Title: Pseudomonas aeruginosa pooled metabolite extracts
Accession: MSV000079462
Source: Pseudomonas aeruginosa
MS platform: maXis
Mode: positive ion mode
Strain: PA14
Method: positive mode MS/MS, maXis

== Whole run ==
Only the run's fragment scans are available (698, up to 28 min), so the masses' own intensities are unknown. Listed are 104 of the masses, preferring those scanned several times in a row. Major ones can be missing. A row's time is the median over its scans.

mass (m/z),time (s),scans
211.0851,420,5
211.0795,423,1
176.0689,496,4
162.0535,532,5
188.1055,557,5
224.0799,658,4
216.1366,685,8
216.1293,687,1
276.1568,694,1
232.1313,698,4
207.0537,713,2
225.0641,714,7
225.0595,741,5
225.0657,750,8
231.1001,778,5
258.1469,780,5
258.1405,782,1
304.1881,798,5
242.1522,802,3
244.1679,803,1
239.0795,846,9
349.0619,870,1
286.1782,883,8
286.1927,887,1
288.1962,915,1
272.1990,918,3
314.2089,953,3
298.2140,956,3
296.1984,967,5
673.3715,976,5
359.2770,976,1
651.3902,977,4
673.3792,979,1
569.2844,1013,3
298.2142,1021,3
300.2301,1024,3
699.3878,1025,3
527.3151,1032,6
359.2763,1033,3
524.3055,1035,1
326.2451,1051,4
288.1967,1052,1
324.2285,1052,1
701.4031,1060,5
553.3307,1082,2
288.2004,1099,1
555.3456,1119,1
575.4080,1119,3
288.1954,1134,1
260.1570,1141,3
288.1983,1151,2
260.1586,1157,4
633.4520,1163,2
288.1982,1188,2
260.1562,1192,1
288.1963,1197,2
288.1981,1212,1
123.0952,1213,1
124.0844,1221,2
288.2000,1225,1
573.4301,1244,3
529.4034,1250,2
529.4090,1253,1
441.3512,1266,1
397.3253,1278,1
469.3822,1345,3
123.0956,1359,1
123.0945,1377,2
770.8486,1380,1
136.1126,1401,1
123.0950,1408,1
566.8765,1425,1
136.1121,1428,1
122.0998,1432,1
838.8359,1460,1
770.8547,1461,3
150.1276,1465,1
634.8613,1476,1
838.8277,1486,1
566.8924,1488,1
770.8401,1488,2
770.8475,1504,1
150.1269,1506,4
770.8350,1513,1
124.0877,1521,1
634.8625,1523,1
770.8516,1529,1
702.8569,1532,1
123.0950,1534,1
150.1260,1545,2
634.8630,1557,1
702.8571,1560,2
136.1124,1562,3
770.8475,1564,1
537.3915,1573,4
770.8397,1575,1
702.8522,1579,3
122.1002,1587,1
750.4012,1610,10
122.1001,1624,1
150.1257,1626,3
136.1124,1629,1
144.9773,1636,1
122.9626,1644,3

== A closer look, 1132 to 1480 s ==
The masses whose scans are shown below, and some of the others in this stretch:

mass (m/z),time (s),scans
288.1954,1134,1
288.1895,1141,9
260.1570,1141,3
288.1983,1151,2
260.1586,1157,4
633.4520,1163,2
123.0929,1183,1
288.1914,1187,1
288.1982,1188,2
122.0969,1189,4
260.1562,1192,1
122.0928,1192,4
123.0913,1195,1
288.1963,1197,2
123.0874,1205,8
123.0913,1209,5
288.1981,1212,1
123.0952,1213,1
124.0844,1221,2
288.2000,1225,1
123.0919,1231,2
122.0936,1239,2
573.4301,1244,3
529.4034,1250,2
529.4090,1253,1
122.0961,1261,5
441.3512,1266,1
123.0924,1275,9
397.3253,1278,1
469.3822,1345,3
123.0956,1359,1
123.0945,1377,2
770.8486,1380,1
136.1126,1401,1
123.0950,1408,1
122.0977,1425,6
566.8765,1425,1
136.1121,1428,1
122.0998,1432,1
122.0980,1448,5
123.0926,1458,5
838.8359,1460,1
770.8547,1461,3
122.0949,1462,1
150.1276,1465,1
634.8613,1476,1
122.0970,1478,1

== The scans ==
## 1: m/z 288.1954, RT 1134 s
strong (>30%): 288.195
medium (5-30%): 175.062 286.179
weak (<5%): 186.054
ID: Ion formula probably C18H26NO2+. A better scan would help confirm this.

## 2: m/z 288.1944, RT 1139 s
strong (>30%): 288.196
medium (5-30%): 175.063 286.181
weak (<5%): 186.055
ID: Ion formula probably C18H26NO2+.

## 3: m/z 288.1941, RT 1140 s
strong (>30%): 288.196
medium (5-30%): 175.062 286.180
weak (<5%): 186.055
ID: Ion formula probably C18H26NO2+.

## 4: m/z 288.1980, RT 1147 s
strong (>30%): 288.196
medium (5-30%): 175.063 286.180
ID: Ion formula probably C18H26NO2+.

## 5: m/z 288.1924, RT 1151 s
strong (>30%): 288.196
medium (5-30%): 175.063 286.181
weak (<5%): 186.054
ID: Ion formula probably C18H26NO2+.

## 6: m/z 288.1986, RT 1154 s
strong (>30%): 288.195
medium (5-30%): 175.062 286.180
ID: Ion formula probably C18H26NO2+.

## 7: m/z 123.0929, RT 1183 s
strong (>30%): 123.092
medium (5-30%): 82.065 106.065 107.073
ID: Composition C7H11N2+; not identified further. Confidence 0.95.
Peak formulas, by exact mass:
82.065 = C5H8N+ loss of C2H3N
106.065 = C7H8N+ loss of NH3
123.092 = precursor

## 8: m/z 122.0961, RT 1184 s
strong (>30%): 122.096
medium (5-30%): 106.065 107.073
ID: Ion C8H12N+, likely [M+H]+ of C8H11N; structure open. Confidence 0.87.
Peak formulas, by exact mass:
106.065 = C7H8N+ loss of CH4
122.096 = precursor
Structure candidates for C8H11N [M+H]+, most likely first:
N,N-Dimethylaniline, CN(C)c1ccccc1: 44%
5-Ethyl-2-methylpyridine, CCc1ccc(C)nc1: 3%
2-propan-2-ylpyridine, CC(C)c1ccccn1: 3%
other: 50%

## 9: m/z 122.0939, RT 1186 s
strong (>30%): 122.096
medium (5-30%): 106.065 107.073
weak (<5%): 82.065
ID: Ion C8H12N+, likely [M+H]+ of C8H11N; structure open. Confidence 0.90.
Peak formulas, by exact mass:
82.065 = C5H8N+ loss of C3H4
106.065 = C7H8N+ loss of CH4
122.096 = precursor
Structure candidates for C8H11N [M+H]+, most likely first:
N,N-Dimethylaniline, CN(C)c1ccccc1: 12%
2,4,6-Trimethylpyridine, Cc1cc(C)nc(C)c1: 6%
2,4-Dimethylaniline, Cc1ccc(N)c(C)c1: 4%
3,5-Xylidine, Cc1cc(C)cc(N)c1: 4%
other: 74%

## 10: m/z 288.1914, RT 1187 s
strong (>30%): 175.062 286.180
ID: Ion formula probably C18H26NO2+. A better scan would help confirm this.

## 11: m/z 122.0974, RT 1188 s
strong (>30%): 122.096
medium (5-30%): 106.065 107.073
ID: Ion C8H12N+, likely [M+H]+ of C8H11N; structure open. Confidence 0.90.
Peak formulas, by exact mass:
106.065 = C7H8N+ loss of CH4
122.096 = precursor
Structure candidates for C8H11N [M+H]+, most likely first:
2,4,6-Trimethylpyridine, Cc1cc(C)nc(C)c1: 34%
2,3,6-trimethylpyridine, Cc1ccc(C)c(C)n1: 3%
other: 63%

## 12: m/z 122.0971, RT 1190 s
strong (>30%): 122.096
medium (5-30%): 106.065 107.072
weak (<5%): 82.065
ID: Ion C8H12N+, likely [M+H]+ of C8H11N; structure open. Confidence 0.91.
Peak formulas, by exact mass:
82.065 = C5H8N+ loss of C3H4
106.065 = C7H8N+ loss of CH4
122.096 = precursor
Structure candidates for C8H11N [M+H]+, most likely first:
2,4,6-Trimethylpyridine, Cc1cc(C)nc(C)c1: 34%
2,3,6-trimethylpyridine, Cc1ccc(C)c(C)n1: 3%
other: 63%

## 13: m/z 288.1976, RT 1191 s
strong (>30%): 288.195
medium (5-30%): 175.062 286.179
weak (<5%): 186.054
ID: Likely calcium adduct ion: CaC17H30N+. Confidence 0.56.

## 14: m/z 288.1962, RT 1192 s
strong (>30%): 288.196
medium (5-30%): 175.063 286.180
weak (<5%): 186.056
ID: Ion formula probably C18H26NO2+. A better scan would help confirm this.

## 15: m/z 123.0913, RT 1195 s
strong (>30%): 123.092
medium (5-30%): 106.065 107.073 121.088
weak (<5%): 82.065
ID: Ion C7H11N2+, likely [M+H]+ of C7H10N2; structure open. Confidence 0.88.
Peak formulas, by exact mass:
82.065 = C5H8N+ loss of C2H3N
106.065 = C7H8N+ loss of NH3
Structure candidates for C7H10N2 [M+H]+, most likely first:
(3-methylphenyl)hydrazine, Cc1cccc(NN)c1: 15%
(4-methylphenyl)hydrazine, Cc1ccc(NN)cc1: 5%
1-methyl-1-phenylhydrazine, CN(N)c1ccccc1: 5%
other: 75%

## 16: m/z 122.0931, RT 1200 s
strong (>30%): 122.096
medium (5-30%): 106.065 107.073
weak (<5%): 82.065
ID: Ion C8H12N+, likely [M+H]+ of C8H11N; structure open. Confidence 0.90.
Peak formulas, by exact mass:
82.065 = C5H8N+ loss of C3H4
106.065 = C7H8N+ loss of CH4
122.096 = precursor
Structure candidates for C8H11N [M+H]+, most likely first:
N,N-Dimethylaniline, CN(C)c1ccccc1: 12%
2,4,6-Trimethylpyridine, Cc1cc(C)nc(C)c1: 6%
2,4-Dimethylaniline, Cc1ccc(N)c(C)c1: 4%
3,5-Xylidine, Cc1cc(C)cc(N)c1: 4%
other: 74%

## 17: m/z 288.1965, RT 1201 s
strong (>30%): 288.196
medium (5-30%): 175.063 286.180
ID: Ion formula probably C18H26NO2+.

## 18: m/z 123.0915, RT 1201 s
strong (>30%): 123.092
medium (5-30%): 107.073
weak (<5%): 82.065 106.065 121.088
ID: Ion C7H11N2+, likely [M+H]+ of C7H10N2; structure open. Confidence 0.88.
Peak formulas, by exact mass:
82.065 = C5H8N+ loss of C2H3N
106.065 = C7H8N+ loss of NH3
Structure candidates for C7H10N2 [M+H]+, most likely first:
1-methyl-1-phenylhydrazine, CN(N)c1ccccc1: 16%
(4-methylphenyl)hydrazine, Cc1ccc(NN)cc1: 11%
other: 73%

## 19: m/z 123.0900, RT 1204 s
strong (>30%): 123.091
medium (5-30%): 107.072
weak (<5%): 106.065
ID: Ion C7H11N2+, likely [M+H]+ of C7H10N2; structure open. A better scan would help confirm this. Confidence 0.80.
Peak formulas, by exact mass:
106.065 = C7H8N+ loss of NH3
123.091 = precursor
Structure candidates for C7H10N2 [M+H]+, most likely first:
(3-methylphenyl)hydrazine, Cc1cccc(NN)c1: 12%
(4-methylphenyl)hydrazine, Cc1ccc(NN)cc1: 4%
1-methyl-1-phenylhydrazine, CN(N)c1ccccc1: 4%
other: 80%

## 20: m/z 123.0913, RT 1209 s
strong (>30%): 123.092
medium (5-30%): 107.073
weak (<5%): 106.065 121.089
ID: Ion formula probably C7H11N2+. Confidence 0.65.
Peak formulas, by exact mass:
106.065 = C7H8N+ loss of NH3

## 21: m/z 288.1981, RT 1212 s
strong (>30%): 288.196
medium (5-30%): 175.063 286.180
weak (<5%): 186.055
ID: Likely calcium adduct ion: CaC17H30N+. Confidence 0.56.

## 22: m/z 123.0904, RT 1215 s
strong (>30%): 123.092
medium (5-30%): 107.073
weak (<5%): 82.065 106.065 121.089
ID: Ion C7H11N2+, likely [M+H]+ of C7H10N2; structure open. Confidence 0.88.
Peak formulas, by exact mass:
82.065 = C5H8N+ loss of C2H3N
106.065 = C7H8N+ loss of NH3
Structure candidates for C7H10N2 [M+H]+, most likely first:
1-methyl-1-phenylhydrazine, CN(N)c1ccccc1: 16%
(4-methylphenyl)hydrazine, Cc1ccc(NN)cc1: 11%
other: 73%

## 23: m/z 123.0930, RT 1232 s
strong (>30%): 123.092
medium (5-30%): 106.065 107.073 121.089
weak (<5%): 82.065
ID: Ion C7H11N2+, likely [M+H]+ of C7H10N2; structure open. Confidence 0.88.
Peak formulas, by exact mass:
82.065 = C5H8N+ loss of C2H3N
106.065 = C7H8N+ loss of NH3
Structure candidates for C7H10N2 [M+H]+, most likely first:
(3-methylphenyl)hydrazine, Cc1cccc(NN)c1: 11%
(4-methylphenyl)hydrazine, Cc1ccc(NN)cc1: 5%
1-methyl-1-phenylhydrazine, CN(N)c1ccccc1: 4%
other: 80%

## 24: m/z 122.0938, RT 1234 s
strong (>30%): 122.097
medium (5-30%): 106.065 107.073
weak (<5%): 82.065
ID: Ion C8H12N+, likely [M+H]+ of C8H11N; structure open. Confidence 0.90.
Peak formulas, by exact mass:
82.065 = C5H8N+ loss of C3H4
106.065 = C7H8N+ loss of CH4
122.097 = precursor
Structure candidates for C8H11N [M+H]+, most likely first:
N,N-Dimethylaniline, CN(C)c1ccccc1: 12%
2,4,6-Trimethylpyridine, Cc1cc(C)nc(C)c1: 6%
2,4-Dimethylaniline, Cc1ccc(N)c(C)c1: 4%
3,5-Xylidine, Cc1cc(C)cc(N)c1: 4%
other: 74%

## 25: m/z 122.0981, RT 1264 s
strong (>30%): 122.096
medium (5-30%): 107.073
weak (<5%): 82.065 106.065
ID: Ion C8H12N+, likely [M+H]+ of C8H11N; structure open. Confidence 0.91.
Peak formulas, by exact mass:
82.065 = C5H8N+ loss of C3H4
106.065 = C7H8N+ loss of CH4
122.096 = precursor
Structure candidates for C8H11N [M+H]+, most likely first:
2,4,6-Trimethylpyridine, Cc1cc(C)nc(C)c1: 34%
2,3,6-trimethylpyridine, Cc1ccc(C)c(C)n1: 3%
other: 63%

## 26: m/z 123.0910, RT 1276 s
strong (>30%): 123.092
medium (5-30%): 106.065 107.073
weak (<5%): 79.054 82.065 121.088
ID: Composition C7H11N2+; not identified further. Confidence 0.91.
Peak formulas, by exact mass:
79.054 = C6H7+ loss of CH4N2
82.065 = C5H8N+ loss of C2H3N
106.065 = C7H8N+ loss of NH3

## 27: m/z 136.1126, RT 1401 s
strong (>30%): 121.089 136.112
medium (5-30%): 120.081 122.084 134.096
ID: Composition C9H14N+; not identified further. Confidence 1.00. Likely class: Pyridines and derivatives.
Peak formulas, by exact mass:
120.081 = C8H10N+ loss of CH4
136.112 = precursor

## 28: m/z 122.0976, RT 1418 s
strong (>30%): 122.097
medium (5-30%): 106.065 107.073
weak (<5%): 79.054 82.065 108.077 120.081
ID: Ion C8H12N+, likely [M+H]+ of C8H11N; structure open. Confidence 0.91.
Peak formulas, by exact mass:
79.054 = C6H7+ loss of C2H5N
82.065 = C5H8N+ loss of C3H4
106.065 = C7H8N+ loss of CH4
122.097 = precursor
Structure candidates for C8H11N [M+H]+, most likely first:
2,4,6-Trimethylpyridine, Cc1cc(C)nc(C)c1: 34%
2,3,6-trimethylpyridine, Cc1ccc(C)c(C)n1: 3%
other: 63%

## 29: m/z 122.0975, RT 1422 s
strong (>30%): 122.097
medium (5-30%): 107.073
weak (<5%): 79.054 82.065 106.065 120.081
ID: Ion C8H12N+, likely [M+H]+ of C8H11N; structure open. Confidence 0.91.
Peak formulas, by exact mass:
79.054 = C6H7+ loss of C2H5N
82.065 = C5H8N+ loss of C3H4
106.065 = C7H8N+ loss of CH4
122.097 = precursor
Structure candidates for C8H11N [M+H]+, most likely first:
2,4,6-Trimethylpyridine, Cc1cc(C)nc(C)c1: 34%
2,3,6-trimethylpyridine, Cc1ccc(C)c(C)n1: 3%
other: 63%

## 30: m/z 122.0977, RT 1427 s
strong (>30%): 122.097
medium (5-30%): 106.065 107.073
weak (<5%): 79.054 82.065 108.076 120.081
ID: Ion C8H12N+, likely [M+H]+ of C8H11N; structure open. Confidence 0.91.
Peak formulas, by exact mass:
79.054 = C6H7+ loss of C2H5N
82.065 = C5H8N+ loss of C3H4
106.065 = C7H8N+ loss of CH4
122.097 = precursor
Structure candidates for C8H11N [M+H]+, most likely first:
2,4,6-Trimethylpyridine, Cc1cc(C)nc(C)c1: 34%
2,3,6-trimethylpyridine, Cc1ccc(C)c(C)n1: 3%
other: 63%

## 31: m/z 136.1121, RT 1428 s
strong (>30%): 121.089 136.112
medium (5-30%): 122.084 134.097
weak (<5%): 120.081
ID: Composition C9H14N+; not identified further. Confidence 1.00. Likely class: Pyridines and derivatives.
Peak formulas, by exact mass:
120.081 = C8H10N+ loss of CH4
136.112 = precursor

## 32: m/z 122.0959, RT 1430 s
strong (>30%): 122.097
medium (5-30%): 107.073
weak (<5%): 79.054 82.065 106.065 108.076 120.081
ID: Ion C8H12N+, likely [M+H]+ of C8H11N; structure open. Confidence 0.91.
Peak formulas, by exact mass:
79.054 = C6H7+ loss of C2H5N
82.065 = C5H8N+ loss of C3H4
106.065 = C7H8N+ loss of CH4
122.097 = precursor
Structure candidates for C8H11N [M+H]+, most likely first:
2,4,6-Trimethylpyridine, Cc1cc(C)nc(C)c1: 34%
2,3,6-trimethylpyridine, Cc1ccc(C)c(C)n1: 3%
other: 63%

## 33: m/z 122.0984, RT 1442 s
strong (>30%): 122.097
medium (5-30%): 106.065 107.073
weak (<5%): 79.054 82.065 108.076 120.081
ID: Ion C8H12N+, likely [M+H]+ of C8H11N; structure open. Confidence 0.91.
Peak formulas, by exact mass:
79.054 = C6H7+ loss of C2H5N
82.065 = C5H8N+ loss of C3H4
106.065 = C7H8N+ loss of CH4
122.097 = precursor
Structure candidates for C8H11N [M+H]+, most likely first:
2,4,6-Trimethylpyridine, Cc1cc(C)nc(C)c1: 34%
2,3,6-trimethylpyridine, Cc1ccc(C)c(C)n1: 3%
other: 63%

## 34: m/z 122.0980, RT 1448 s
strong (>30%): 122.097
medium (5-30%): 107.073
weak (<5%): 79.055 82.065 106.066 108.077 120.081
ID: Ion C8H12N+, likely [M+H]+ of C8H11N; structure open. Confidence 0.91.
Peak formulas, by exact mass:
79.055 = C6H7+ loss of C2H5N
82.065 = C5H8N+ loss of C3H4
106.066 = C7H8N+ loss of CH4
122.097 = precursor
Structure candidates for C8H11N [M+H]+, most likely first:
2,4,6-Trimethylpyridine, Cc1cc(C)nc(C)c1: 34%
2,3,6-trimethylpyridine, Cc1ccc(C)c(C)n1: 3%
other: 63%

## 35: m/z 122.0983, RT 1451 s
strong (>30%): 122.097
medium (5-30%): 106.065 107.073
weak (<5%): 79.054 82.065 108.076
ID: Ion C8H12N+, likely [M+H]+ of C8H11N; structure open. Confidence 0.91.
Peak formulas, by exact mass:
79.054 = C6H7+ loss of C2H5N
82.065 = C5H8N+ loss of C3H4
106.065 = C7H8N+ loss of CH4
122.097 = precursor
Structure candidates for C8H11N [M+H]+, most likely first:
2,4,6-Trimethylpyridine, Cc1cc(C)nc(C)c1: 34%
2,3,6-trimethylpyridine, Cc1ccc(C)c(C)n1: 3%
other: 63%

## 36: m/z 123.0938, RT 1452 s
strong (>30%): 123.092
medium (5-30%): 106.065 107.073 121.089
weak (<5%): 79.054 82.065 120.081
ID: Composition C7H11N2+; not identified further. Confidence 0.90.
Peak formulas, by exact mass:
79.054 = C6H7+ loss of CH4N2
82.065 = C5H8N+ loss of C2H3N
106.065 = C7H8N+ loss of NH3

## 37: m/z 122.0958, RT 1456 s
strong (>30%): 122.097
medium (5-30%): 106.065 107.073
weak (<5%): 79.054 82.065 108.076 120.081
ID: Ion C8H12N+, likely [M+H]+ of C8H11N; structure open. Confidence 0.91.
Peak formulas, by exact mass:
79.054 = C6H7+ loss of C2H5N
82.065 = C5H8N+ loss of C3H4
106.065 = C7H8N+ loss of CH4
122.097 = precursor
Structure candidates for C8H11N [M+H]+, most likely first:
2,4,6-Trimethylpyridine, Cc1cc(C)nc(C)c1: 34%
2,3,6-trimethylpyridine, Cc1ccc(C)c(C)n1: 3%
other: 63%

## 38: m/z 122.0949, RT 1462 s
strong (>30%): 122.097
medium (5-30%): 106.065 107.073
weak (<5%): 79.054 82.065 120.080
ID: Ion C8H12N+, likely [M+H]+ of C8H11N; structure open. Confidence 0.91.
Peak formulas, by exact mass:
79.054 = C6H7+ loss of C2H5N
82.065 = C5H8N+ loss of C3H4
106.065 = C7H8N+ loss of CH4
122.097 = precursor
Structure candidates for C8H11N [M+H]+, most likely first:
2,4,6-Trimethylpyridine, Cc1cc(C)nc(C)c1: 34%
2,3,6-trimethylpyridine, Cc1ccc(C)c(C)n1: 3%
other: 63%

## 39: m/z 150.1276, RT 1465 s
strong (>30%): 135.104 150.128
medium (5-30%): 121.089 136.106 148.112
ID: Composition C10H16N+; not identified further. Confidence 0.99.

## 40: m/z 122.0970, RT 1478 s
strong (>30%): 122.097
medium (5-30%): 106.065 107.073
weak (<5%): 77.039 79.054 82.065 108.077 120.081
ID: Ion C8H12N+, likely [M+H]+ of C8H11N; structure open. Confidence 0.91. Likely class: Pyridines and derivatives.
Peak formulas, by exact mass:
77.039 = C6H5+ loss of C2H7N
79.054 = C6H7+ loss of C2H5N
82.065 = C5H8N+ loss of C3H4
106.065 = C7H8N+ loss of CH4
122.097 = precursor
Structure candidates for C8H11N [M+H]+, most likely first:
2,4,6-Trimethylpyridine, Cc1cc(C)nc(C)c1: 34%
2,3,6-trimethylpyridine, Cc1ccc(C)c(C)n1: 3%
other: 63%

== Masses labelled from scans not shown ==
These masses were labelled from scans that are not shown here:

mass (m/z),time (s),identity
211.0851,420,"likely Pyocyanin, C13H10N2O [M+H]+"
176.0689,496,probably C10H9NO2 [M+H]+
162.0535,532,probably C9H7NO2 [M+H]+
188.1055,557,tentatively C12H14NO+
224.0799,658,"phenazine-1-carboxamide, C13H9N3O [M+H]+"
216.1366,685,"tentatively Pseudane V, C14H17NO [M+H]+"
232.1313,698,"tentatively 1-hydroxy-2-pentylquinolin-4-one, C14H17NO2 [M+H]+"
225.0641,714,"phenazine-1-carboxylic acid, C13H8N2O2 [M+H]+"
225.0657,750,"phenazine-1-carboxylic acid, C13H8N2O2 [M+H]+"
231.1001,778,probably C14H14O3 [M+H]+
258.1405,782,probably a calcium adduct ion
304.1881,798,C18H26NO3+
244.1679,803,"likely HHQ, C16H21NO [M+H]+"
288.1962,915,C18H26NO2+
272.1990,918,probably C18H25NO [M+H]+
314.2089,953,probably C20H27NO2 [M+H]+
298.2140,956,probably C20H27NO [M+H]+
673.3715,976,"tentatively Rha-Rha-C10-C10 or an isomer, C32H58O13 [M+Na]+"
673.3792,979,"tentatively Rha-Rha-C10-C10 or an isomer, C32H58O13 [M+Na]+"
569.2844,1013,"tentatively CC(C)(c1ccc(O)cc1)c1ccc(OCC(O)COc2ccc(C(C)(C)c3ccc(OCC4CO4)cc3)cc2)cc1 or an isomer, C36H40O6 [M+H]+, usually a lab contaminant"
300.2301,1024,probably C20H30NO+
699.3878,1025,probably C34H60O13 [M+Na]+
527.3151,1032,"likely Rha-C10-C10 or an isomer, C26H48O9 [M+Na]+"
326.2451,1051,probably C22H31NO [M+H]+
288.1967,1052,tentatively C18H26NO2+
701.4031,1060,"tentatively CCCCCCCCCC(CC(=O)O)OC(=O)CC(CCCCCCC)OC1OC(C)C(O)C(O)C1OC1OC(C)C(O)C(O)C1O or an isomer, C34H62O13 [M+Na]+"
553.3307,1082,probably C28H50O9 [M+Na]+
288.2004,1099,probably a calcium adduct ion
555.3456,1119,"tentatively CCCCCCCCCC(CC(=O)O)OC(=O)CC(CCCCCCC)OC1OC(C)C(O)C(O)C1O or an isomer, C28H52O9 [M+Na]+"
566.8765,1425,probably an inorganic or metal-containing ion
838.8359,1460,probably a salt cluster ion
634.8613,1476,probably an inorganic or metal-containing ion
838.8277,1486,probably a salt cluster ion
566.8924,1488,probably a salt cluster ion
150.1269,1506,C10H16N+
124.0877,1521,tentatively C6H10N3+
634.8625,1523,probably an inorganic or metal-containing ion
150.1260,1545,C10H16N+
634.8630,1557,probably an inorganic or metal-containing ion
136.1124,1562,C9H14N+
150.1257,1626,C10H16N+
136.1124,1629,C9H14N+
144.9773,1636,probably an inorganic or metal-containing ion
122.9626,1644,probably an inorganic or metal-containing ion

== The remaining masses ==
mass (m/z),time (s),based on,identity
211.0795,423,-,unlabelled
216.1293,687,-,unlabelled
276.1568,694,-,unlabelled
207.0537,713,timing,probably [M+H-H2O]+ of the molecule that gives 225.0641 (phenazine-1-carboxylic acid)
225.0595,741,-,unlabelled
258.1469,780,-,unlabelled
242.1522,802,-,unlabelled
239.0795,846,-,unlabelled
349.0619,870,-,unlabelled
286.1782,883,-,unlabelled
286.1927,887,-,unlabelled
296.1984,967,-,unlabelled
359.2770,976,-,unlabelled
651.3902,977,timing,probably [M+H]+ of the molecule that gives 673.3715 (tentatively Rha-Rha-C10-C10 or an isomer)
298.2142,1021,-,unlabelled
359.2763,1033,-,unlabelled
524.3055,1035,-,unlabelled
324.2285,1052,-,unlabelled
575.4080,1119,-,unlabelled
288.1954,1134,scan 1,tentatively C18H26NO2+
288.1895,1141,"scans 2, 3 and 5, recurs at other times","tentatively C18H26NO2+ (perhaps background, or a peak's tail)"
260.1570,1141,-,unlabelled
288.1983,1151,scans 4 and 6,tentatively C18H26NO2+
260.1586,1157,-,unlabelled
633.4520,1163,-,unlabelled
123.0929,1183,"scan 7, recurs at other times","C7H11N2+ (perhaps background, or a peak's tail)"
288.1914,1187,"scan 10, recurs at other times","tentatively C18H26NO2+ (perhaps background, or a peak's tail)"
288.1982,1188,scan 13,probably a calcium adduct ion
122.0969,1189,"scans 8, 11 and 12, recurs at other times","probably C8H11N [M+H]+ (perhaps background, or a peak's tail)"
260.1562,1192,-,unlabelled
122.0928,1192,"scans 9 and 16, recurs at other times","probably C8H11N [M+H]+ (perhaps background, or a peak's tail)"
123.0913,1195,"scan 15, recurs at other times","probably C7H10N2 [M+H]+ (perhaps background, or a peak's tail)"
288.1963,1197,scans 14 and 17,tentatively C18H26NO2+
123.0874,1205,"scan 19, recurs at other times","probably C7H10N2 [M+H]+ (perhaps background, or a peak's tail)"
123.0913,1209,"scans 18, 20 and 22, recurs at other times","probably C7H10N2 [M+H]+ (perhaps background, or a peak's tail)"
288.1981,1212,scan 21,probably a calcium adduct ion
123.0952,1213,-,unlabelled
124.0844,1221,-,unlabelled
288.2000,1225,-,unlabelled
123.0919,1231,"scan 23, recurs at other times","probably C7H10N2 [M+H]+ (perhaps background, or a peak's tail)"
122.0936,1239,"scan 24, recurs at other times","probably C8H11N [M+H]+ (perhaps background, or a peak's tail)"
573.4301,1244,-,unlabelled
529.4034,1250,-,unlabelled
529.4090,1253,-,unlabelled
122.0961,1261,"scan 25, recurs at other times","probably C8H11N [M+H]+ (perhaps background, or a peak's tail)"
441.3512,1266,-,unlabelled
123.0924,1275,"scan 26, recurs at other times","C7H11N2+ (perhaps background, or a peak's tail)"
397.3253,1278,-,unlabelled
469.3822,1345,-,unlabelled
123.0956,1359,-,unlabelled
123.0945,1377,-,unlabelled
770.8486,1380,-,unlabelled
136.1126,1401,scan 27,C9H14N+
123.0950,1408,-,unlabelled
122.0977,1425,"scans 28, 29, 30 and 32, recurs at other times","probably C8H11N [M+H]+ (perhaps background, or a peak's tail)"
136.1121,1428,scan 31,C9H14N+
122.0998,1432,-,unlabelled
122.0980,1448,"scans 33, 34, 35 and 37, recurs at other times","probably C8H11N [M+H]+ (perhaps background, or a peak's tail)"
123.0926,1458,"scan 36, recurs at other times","C7H11N2+ (perhaps background, or a peak's tail)"
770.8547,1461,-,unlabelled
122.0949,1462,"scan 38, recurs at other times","probably C8H11N [M+H]+ (perhaps background, or a peak's tail)"
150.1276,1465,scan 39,C10H16N+
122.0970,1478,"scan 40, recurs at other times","probably C8H11N [M+H]+ (perhaps background, or a peak's tail)"
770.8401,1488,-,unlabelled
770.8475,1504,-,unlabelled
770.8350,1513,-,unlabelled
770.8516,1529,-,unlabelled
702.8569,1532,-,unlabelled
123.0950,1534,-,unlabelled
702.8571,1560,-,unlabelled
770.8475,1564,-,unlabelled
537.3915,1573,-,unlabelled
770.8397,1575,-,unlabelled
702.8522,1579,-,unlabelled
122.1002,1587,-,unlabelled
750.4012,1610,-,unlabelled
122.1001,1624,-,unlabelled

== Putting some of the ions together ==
- At 714 s, 2 masses probably come from one molecule, phenazine-1-carboxylic acid (C13H8N2O2): 225.0641 [M+H]+ and 207.0537 [M+H-H2O]+.
- At 976 s, 2 masses probably come from one molecule, tentatively Rha-Rha-C10-C10 or an isomer (C32H58O13): 673.3715 [M+Na]+ and 651.3902 [M+H]+.